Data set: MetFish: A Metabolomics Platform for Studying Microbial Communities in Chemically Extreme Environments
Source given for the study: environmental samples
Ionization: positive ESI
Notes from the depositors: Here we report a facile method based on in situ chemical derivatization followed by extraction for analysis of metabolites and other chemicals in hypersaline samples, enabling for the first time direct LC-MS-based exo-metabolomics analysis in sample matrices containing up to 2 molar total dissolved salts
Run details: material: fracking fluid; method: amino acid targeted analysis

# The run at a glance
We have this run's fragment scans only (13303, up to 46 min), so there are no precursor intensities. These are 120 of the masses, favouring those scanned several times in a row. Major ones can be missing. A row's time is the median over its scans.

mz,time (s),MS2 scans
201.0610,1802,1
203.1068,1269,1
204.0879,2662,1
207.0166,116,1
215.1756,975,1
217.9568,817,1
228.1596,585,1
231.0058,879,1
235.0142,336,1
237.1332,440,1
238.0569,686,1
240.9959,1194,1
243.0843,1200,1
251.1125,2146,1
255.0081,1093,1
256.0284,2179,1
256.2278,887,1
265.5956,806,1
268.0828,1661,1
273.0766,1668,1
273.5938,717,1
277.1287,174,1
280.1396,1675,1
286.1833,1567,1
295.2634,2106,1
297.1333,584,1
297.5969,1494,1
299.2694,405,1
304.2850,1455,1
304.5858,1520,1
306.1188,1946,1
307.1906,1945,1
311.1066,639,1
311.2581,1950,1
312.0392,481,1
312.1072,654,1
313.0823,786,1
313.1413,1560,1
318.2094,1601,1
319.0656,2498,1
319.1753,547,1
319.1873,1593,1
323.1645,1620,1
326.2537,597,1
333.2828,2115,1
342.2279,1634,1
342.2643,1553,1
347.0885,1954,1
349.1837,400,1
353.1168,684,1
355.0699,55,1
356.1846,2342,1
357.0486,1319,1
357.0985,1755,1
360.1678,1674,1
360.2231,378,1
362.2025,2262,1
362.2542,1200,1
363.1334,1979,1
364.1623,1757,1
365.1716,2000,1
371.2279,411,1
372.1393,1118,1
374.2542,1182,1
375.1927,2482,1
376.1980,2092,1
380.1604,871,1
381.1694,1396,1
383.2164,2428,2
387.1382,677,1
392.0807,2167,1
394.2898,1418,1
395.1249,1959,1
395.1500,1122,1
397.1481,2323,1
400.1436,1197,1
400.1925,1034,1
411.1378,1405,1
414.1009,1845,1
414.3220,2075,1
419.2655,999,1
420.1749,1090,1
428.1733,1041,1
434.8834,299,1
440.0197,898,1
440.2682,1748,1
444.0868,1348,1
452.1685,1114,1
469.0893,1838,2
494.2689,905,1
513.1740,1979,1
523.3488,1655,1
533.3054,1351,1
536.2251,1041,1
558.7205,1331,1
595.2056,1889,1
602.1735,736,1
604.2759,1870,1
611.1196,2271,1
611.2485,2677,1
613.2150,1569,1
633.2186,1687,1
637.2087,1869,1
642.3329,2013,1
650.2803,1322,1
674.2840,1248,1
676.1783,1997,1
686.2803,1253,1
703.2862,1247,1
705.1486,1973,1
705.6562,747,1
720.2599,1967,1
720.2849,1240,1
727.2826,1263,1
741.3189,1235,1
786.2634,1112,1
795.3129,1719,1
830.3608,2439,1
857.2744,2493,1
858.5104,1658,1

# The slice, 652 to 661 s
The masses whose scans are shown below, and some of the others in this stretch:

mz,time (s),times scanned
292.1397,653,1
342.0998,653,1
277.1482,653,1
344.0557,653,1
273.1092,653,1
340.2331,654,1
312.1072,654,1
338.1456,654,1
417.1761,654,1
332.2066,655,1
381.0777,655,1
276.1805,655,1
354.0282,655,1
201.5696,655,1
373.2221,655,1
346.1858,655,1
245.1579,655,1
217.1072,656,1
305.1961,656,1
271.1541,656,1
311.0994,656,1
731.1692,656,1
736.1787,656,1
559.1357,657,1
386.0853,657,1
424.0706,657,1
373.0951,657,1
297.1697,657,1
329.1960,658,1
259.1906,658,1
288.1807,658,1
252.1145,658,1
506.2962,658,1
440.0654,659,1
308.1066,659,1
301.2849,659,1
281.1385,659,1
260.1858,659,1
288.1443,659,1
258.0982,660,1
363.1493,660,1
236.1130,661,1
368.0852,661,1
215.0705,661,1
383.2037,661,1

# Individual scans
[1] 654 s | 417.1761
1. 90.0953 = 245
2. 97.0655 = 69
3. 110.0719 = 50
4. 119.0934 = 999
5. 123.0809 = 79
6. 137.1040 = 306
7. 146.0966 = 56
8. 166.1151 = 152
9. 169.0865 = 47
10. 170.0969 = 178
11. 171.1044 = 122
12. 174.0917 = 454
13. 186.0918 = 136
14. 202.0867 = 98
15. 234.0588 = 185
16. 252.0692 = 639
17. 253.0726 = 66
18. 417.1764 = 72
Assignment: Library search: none. Formula: undetermined. Low-mass fragments fit 146.0966 C10H12N+, 123.0809 C8H11O+, 110.0719 C5H8N3+, 97.0655 C6H9O+.

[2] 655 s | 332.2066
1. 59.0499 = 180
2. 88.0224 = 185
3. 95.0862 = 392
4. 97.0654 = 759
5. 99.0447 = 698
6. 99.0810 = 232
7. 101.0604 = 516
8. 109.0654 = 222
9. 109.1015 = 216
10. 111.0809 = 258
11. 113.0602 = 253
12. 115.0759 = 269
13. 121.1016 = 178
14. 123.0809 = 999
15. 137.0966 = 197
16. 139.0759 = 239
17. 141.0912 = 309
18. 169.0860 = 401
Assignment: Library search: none. Ranked ion formulas (unconfirmed): C16H30NO6+, score 0.51. If C16H30NO6+: assigned ions: 169.0860 C9H13O3+, 141.0912 C8H13O2+, 139.0759 C8H11O2+, 137.0966 C9H13O+, 123.0809 C8H11O+, 121.1016 C9H13+, 115.0759 C6H11O2+, 113.0602 C6H9O2+, 111.0809 C7H11O+, 109.1015 C8H13+, 109.0654 C7H9O+, 101.0604 C5H9O2+, 99.0810 C6H11O+, 99.0447 C5H7O2+, 97.0654 C6H9O+, 95.0862 C7H11+, 59.0499 C3H7O+.

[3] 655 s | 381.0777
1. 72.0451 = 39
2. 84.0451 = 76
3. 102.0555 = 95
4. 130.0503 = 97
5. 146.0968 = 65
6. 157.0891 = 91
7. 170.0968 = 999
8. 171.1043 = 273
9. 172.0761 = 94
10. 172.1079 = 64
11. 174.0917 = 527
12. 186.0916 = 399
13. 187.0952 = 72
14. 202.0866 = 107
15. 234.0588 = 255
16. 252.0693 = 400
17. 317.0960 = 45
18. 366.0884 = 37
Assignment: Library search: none. Formula: undetermined. Low-mass fragments fit 146.0968 C10H12N+, 130.0503 C5H8NO3+, 102.0555 C4H8NO2+, 84.0451 C4H6NO+.

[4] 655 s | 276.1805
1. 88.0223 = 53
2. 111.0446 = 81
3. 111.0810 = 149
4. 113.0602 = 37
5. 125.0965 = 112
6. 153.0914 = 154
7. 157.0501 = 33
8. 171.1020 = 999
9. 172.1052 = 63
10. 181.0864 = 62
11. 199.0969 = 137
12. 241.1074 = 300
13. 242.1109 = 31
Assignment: Ion C13H26NO5+, likely [M+NH4]+ of C13H22O5; structure open.
Fragment ions:
111.0446 = C6H7O2+
111.0810 = C7H11O+
125.0965 = C8H13O+
181.0864 = C10H13O3+
199.0969 = C10H15O4+

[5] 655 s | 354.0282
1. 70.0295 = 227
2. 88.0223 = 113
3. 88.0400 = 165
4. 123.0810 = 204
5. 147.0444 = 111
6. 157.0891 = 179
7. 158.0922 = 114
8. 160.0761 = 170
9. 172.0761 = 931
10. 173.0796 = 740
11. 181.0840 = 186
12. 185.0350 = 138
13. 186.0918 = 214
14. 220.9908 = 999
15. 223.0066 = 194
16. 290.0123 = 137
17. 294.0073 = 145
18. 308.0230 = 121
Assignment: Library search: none. Formula: undetermined. Losses from the precursor: CH2O2 to 308.0230, C2H4O2 to 294.0073, CH2O2 + H2O to 290.0123. Low-mass fragments fit 123.0810 C8H11O+, 88.0400 C3H6NO2+, 70.0295 C3H4NO+.

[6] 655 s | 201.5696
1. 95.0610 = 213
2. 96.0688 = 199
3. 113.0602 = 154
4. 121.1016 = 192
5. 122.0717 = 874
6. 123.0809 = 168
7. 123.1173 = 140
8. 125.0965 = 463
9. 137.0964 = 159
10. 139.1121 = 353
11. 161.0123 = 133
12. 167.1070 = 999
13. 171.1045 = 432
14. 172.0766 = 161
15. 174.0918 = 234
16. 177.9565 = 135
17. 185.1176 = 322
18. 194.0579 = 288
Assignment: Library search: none. Formula: undetermined.

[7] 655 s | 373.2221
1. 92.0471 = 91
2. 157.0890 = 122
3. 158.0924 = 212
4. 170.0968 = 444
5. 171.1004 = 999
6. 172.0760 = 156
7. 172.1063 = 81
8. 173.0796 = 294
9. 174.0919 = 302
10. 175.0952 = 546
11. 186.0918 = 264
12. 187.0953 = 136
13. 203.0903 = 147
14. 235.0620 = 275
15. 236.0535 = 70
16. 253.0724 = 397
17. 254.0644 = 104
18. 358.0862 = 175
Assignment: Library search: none. Formula: undetermined.

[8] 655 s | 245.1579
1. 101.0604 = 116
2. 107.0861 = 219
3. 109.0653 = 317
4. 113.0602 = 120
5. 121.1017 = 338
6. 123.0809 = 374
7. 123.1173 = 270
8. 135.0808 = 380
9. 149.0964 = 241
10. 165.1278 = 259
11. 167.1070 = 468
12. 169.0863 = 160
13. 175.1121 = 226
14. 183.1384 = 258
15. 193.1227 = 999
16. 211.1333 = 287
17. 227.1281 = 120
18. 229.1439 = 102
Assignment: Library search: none. Formula: undetermined. Low-mass fragments fit 123.1173 C9H15+, 113.0602 C6H9O2+, 101.0604 C5H9O2+.

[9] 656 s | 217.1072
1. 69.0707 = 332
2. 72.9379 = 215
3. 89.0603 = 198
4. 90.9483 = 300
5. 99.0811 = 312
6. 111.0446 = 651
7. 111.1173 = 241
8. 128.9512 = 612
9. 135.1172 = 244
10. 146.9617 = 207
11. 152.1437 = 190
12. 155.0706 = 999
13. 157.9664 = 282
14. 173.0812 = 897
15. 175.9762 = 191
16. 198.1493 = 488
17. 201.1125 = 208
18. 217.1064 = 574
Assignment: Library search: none. Ranked ion formulas (unconfirmed): C10H17O5+, score 0.80. If right, neutral C10H16O5, [M+H]+. If C10H17O5+: assigned ions: 173.0812 C8H13O4+, 155.0706 C8H11O3+, 111.1173 C8H15+, 111.0446 C6H7O2+, 99.0811 C6H11O+, 89.0603 C4H9O2+, 69.0707 C5H9+.

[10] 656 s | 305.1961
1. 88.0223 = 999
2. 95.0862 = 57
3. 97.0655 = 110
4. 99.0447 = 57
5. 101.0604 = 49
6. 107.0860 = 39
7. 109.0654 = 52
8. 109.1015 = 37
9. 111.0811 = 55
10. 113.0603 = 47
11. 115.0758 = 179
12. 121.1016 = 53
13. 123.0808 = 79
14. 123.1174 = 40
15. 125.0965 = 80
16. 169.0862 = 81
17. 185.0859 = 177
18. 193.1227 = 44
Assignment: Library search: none. Formula: undetermined. Low-mass fragments fit 115.0758 C6H11O2+, 111.0811 C7H11O+, 99.0447 C5H7O2+, 97.0655 C6H9O+, 95.0862 C7H11+.

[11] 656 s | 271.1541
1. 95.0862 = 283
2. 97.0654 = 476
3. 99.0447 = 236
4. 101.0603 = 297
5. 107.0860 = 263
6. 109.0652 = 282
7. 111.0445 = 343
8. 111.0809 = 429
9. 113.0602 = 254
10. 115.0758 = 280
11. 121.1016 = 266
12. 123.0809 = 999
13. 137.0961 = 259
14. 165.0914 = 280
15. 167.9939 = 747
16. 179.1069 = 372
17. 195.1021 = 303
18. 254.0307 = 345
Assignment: Ion C14H23O5+, likely [M+H]+ of C14H22O5; structure open.
Fragment ions:
95.0862 = C7H11+
97.0654 = C6H9O+
99.0447 = C5H7O2+
101.0603 = C5H9O2+
107.0860 = C8H11+
109.0652 = C7H9O+
111.0445 = C6H7O2+
111.0809 = C7H11O+
113.0602 = C6H9O2+
115.0758 = C6H11O2+
121.1016 = C9H13+
123.0809 = C8H11O+
137.0961 = C9H13O+
165.0914 = C10H13O2+
179.1069 = C11H15O2+
195.1021 = C11H15O3+

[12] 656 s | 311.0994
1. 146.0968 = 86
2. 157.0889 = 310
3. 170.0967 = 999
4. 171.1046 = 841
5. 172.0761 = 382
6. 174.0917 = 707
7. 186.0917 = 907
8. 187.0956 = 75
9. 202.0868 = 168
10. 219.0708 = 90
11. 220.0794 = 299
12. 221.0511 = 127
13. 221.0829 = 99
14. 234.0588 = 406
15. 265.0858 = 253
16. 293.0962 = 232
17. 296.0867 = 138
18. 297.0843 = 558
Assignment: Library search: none. Ranked ion formulas (unconfirmed): C12H15N4O6+, score 0.37. Low-mass fragments fit 146.0968 C10H12N+.

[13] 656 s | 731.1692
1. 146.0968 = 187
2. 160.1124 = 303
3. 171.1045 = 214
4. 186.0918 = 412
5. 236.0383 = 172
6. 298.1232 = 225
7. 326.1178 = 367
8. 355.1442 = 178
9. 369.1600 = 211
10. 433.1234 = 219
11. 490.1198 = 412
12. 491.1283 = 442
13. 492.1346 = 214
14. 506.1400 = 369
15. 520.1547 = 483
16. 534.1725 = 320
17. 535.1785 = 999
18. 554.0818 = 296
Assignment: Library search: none. Formula: undetermined. Low-mass fragments fit 160.1124 C11H14N+, 146.0968 C10H12N+.

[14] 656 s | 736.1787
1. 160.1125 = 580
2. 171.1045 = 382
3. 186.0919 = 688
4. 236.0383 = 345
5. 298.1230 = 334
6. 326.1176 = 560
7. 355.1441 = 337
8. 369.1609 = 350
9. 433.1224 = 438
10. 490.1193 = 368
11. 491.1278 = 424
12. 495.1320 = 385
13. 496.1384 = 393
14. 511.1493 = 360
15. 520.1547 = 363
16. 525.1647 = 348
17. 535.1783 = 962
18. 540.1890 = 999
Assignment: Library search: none. Formula: undetermined. Low-mass fragments fit 160.1125 C11H14N+.

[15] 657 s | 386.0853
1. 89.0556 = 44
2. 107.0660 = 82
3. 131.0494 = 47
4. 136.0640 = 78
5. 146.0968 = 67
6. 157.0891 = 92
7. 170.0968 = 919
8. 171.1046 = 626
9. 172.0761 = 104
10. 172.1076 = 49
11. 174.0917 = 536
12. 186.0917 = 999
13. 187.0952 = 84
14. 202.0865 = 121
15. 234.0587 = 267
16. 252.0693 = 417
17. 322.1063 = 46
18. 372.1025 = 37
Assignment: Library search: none. Ranked ion formulas (unconfirmed): C17H17NNaO8+, score 0.40. Low-mass fragments fit 146.0968 C10H12N+.

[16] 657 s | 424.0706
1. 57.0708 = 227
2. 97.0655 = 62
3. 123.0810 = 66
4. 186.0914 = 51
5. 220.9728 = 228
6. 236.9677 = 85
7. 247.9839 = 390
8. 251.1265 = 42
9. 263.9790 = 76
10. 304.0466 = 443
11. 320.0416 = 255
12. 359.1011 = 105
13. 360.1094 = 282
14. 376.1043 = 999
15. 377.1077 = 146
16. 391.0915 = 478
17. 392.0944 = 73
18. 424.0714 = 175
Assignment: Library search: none. Ranked ion formulas (unconfirmed): C13H23NNaO9S2+, score 0.14. Low-mass fragments fit 123.0810 C8H11O+, 97.0655 C6H9O+, 57.0708 C4H9+.

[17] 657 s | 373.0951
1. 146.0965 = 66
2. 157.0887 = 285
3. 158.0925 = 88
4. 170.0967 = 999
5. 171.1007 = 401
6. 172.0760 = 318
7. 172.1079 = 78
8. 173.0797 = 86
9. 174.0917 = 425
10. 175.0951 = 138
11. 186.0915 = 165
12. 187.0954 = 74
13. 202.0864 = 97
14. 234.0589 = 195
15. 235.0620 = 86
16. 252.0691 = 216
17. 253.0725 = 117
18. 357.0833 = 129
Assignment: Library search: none. Formula: undetermined. Low-mass fragments fit 146.0965 C10H12N+.

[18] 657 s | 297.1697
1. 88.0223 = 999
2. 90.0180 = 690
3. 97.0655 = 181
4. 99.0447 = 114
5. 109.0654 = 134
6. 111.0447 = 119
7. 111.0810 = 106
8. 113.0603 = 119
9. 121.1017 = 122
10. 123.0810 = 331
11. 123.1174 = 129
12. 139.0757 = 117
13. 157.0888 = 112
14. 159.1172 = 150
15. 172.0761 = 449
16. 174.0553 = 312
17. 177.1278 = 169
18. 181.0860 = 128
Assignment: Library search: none. Formula: undetermined. Low-mass fragments fit 159.1172 C12H15+, 123.1174 C9H15+, 123.0810 C8H11O+, 121.1017 C9H13+, 113.0603 C6H9O2+, 111.0810 C7H11O+, 111.0447 C6H7O2+, 109.0654 C7H9O+, 99.0447 C5H7O2+, 97.0655 C6H9O+.

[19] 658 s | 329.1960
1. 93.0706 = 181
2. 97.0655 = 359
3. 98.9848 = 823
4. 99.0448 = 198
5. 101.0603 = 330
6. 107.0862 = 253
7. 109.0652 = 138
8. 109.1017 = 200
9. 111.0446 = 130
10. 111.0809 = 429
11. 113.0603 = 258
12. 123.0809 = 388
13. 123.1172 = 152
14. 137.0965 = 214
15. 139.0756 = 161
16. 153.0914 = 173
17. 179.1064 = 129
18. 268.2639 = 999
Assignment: Best ion formula, uncertain: C17H29O6+.
Fragment ions:
93.0706 = C7H9+
97.0655 = C6H9O+
99.0448 = C5H7O2+
101.0603 = C5H9O2+
107.0862 = C8H11+
109.0652 = C7H9O+
109.1017 = C8H13+
111.0446 = C6H7O2+
111.0809 = C7H11O+
113.0603 = C6H9O2+
123.0809 = C8H11O+
123.1172 = C9H15+
137.0965 = C9H13O+
139.0756 = C8H11O2+
153.0914 = C9H13O2+

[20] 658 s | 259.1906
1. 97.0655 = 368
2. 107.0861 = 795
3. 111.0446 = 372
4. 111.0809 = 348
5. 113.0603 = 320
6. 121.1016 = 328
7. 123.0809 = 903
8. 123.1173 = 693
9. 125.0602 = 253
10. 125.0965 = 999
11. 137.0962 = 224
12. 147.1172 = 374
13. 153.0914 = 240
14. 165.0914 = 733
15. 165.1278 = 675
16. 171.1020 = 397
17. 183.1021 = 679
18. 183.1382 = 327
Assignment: Ion C14H27O4+, likely [M+H]+ of C14H26O4; structure open.
Candidates for C14H26O4 [M+H]+, with the chance of each:
Tetradecanedioic acid, O=C(O)CCCCCCCCCCCCC(=O)O, p=12%
O=C(CCCCCCCCCO)OCC=CCO, p=3%
none of these, p=85%
Fragment ions:
97.0655 = C6H9O+
107.0861 = C8H11+
111.0446 = C6H7O2+
111.0809 = C7H11O+
113.0603 = C6H9O2+
121.1016 = C9H13+
123.0809 = C8H11O+
123.1173 = C9H15+
125.0602 = C7H9O2+
125.0965 = C8H13O+
137.0962 = C9H13O+
147.1172 = C11H15+
165.1278 = C11H17O+
183.1382 = C11H19O2+

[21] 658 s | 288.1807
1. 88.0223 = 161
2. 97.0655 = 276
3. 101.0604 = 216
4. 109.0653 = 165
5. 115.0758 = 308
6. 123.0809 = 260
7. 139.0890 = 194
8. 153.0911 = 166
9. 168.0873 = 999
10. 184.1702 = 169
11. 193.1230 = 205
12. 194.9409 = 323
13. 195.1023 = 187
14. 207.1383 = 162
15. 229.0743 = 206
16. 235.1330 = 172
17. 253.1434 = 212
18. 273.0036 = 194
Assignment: Best ion formula, uncertain: C14H26NO5+.
Fragment ions:
97.0655 = C6H9O+
101.0604 = C5H9O2+
109.0653 = C7H9O+
115.0758 = C6H11O2+
123.0809 = C8H11O+
153.0911 = C9H13O2+
168.0873 = C5H14NO5+
184.1702 = C11H22NO+
193.1230 = C12H17O2+
195.1023 = C11H15O3+
207.1383 = C13H19O2+

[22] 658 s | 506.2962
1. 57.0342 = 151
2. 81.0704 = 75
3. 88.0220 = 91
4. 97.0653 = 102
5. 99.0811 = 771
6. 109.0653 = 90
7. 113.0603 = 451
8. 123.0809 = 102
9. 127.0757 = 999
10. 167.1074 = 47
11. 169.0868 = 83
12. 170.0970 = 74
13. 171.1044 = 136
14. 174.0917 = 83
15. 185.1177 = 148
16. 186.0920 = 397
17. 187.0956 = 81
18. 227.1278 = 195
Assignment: Best ion formula, uncertain: C24H44NO10+.
Fragment ions:
57.0342 = C3H5O+
81.0704 = C6H9+
97.0653 = C6H9O+
99.0811 = C6H11O+
109.0653 = C7H9O+
113.0603 = C6H9O2+
123.0809 = C8H11O+
127.0757 = C7H11O2+
167.1074 = C10H15O2+
169.0868 = C9H13O3+
185.1177 = C10H17O3+
186.0920 = C12H12NO+

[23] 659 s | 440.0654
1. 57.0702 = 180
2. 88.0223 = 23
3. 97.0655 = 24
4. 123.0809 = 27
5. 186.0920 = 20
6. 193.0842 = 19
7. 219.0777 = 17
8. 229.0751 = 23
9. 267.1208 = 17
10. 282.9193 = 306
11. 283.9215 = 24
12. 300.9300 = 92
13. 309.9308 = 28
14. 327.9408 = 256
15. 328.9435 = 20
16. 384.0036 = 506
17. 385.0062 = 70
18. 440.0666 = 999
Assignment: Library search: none. Formula: undetermined. Losses from the precursor: C4H8 to 384.0036. Low-mass fragments fit 123.0809 C8H11O+, 57.0702 C4H9+.

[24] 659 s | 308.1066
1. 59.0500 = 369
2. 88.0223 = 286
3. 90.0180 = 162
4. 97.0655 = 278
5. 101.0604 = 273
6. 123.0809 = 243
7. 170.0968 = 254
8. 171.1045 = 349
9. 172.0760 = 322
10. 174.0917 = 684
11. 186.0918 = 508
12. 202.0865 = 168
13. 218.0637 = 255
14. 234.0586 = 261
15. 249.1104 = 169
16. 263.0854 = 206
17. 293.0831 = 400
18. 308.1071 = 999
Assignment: Best ion formula, uncertain: C14H18N3O3S+. Class: Naphthalenes. This scan alone may not settle the call.
Fragment ions:
59.0500 = C3H7O+
88.0223 = C3H6NS+
97.0655 = C6H9O+
101.0604 = C5H9O2+
123.0809 = C8H11O+
172.0760 = C11H10NO+
186.0918 = C12H12NO+
202.0865 = C12H12NO2+
218.0637 = C12H12NOS+
234.0586 = C12H12NO2S+
263.0854 = C13H15N2O2S+
293.0831 = C13H15N3O3S+•
308.1071 = precursor

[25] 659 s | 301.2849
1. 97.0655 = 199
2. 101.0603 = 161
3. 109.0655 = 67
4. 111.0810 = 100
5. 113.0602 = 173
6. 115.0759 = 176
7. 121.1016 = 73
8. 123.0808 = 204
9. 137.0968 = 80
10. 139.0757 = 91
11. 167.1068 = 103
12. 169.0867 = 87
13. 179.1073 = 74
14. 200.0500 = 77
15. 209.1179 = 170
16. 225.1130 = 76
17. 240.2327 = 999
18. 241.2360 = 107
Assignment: Best ion formula, uncertain: C17H37N2O2+.
Candidates for C17H36N2O2 [M+H]+, with the chance of each:
lauramidopropyl dimethylamine oxide, CCCCCCCCCCCC(=O)NCCC[N+](C)(C)[O-], p=38%
none of these, p=62%
Fragment ions:
97.0655 = C6H9O+
101.0603 = C5H9O2+
109.0655 = C7H9O+
111.0810 = C7H11O+
113.0602 = C6H9O2+
115.0759 = C6H11O2+
121.1016 = C9H13+
123.0808 = C8H11O+
137.0968 = C9H13O+
139.0757 = C8H11O2+
240.2327 = C15H30NO+

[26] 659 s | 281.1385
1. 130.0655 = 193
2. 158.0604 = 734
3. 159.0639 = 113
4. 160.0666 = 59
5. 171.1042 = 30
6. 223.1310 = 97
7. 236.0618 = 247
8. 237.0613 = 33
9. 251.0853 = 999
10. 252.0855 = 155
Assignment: Best ion formula, uncertain: C15H21O5+. This spectrum alone may not be enough to confirm it. Much of the strong signal is not assigned to this ion.

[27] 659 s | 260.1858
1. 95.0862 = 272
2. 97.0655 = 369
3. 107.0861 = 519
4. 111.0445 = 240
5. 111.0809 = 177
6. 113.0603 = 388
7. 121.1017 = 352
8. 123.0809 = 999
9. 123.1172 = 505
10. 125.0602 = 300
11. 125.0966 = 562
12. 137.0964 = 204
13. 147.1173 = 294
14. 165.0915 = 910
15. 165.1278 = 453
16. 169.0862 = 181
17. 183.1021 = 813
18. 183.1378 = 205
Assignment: Ion C13H26NO4+, likely [M+NH4]+ of C13H22O4; structure open.
Fragment ions:
95.0862 = C7H11+
97.0655 = C6H9O+
107.0861 = C8H11+
111.0445 = C6H7O2+
111.0809 = C7H11O+
113.0603 = C6H9O2+
121.1017 = C9H13+
123.0809 = C8H11O+
123.1172 = C9H15+
125.0602 = C7H9O2+
125.0966 = C8H13O+
137.0964 = C9H13O+
147.1173 = C11H15+
165.0915 = C10H13O2+
165.1278 = C11H17O+
183.1021 = C10H15O3+

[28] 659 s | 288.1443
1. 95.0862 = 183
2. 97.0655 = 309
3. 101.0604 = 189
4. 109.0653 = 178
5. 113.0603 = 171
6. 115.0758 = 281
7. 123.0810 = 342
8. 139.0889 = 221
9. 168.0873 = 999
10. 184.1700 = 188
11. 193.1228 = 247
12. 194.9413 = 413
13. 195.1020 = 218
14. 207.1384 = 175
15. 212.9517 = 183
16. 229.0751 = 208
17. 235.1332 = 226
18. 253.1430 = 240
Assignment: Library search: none. Formula: undetermined. Low-mass fragments fit 123.0810 C8H11O+, 115.0758 C6H11O2+, 113.0603 C6H9O2+, 109.0653 C7H9O+, 101.0604 C5H9O2+, 97.0655 C6H9O+, 95.0862 C7H11+.

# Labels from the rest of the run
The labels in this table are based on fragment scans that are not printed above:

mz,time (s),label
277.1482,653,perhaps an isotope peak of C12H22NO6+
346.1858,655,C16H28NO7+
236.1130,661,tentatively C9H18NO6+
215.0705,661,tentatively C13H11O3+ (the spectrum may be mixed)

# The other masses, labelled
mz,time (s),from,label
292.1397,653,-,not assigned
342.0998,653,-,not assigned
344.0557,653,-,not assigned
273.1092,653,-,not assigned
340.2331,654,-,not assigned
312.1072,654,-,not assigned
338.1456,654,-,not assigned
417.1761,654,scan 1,not assigned
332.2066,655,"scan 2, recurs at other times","not assigned (perhaps background, or a peak's tail)"
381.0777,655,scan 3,not assigned
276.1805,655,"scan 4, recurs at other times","probably C13H22O5 [M+NH4]+ (perhaps background, or a peak's tail)"
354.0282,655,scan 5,not assigned
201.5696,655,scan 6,not assigned
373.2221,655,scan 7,not assigned
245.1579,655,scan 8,not assigned
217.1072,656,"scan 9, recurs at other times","not assigned (perhaps background, or a peak's tail)"
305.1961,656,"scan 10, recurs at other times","not assigned (perhaps background, or a peak's tail)"
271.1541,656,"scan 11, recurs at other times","probably C14H22O5 [M+H]+ (perhaps background, or a peak's tail)"
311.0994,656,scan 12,not assigned
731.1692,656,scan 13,not assigned
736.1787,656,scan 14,not assigned
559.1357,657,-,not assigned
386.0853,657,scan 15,not assigned
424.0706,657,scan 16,not assigned
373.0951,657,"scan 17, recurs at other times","not assigned (perhaps background, or a peak's tail)"
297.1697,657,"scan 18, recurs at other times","not assigned (perhaps background, or a peak's tail)"
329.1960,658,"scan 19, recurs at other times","tentatively C17H29O6+ (perhaps background, or a peak's tail)"
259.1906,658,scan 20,probably C14H26O4 [M+H]+
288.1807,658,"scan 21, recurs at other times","tentatively C14H26NO5+ (perhaps background, or a peak's tail)"
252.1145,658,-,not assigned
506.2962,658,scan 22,tentatively C24H44NO10+
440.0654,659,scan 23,not assigned
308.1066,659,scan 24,tentatively C14H18N3O3S+
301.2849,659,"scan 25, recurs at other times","tentatively C17H37N2O2+ (perhaps background, or a peak's tail)"
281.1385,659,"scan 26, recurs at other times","tentatively C15H21O5+ (the spectrum may be mixed) (perhaps background, or a peak's tail)"
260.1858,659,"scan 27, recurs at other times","probably C13H22O4 [M+NH4]+ (perhaps background, or a peak's tail)"
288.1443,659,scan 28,not assigned
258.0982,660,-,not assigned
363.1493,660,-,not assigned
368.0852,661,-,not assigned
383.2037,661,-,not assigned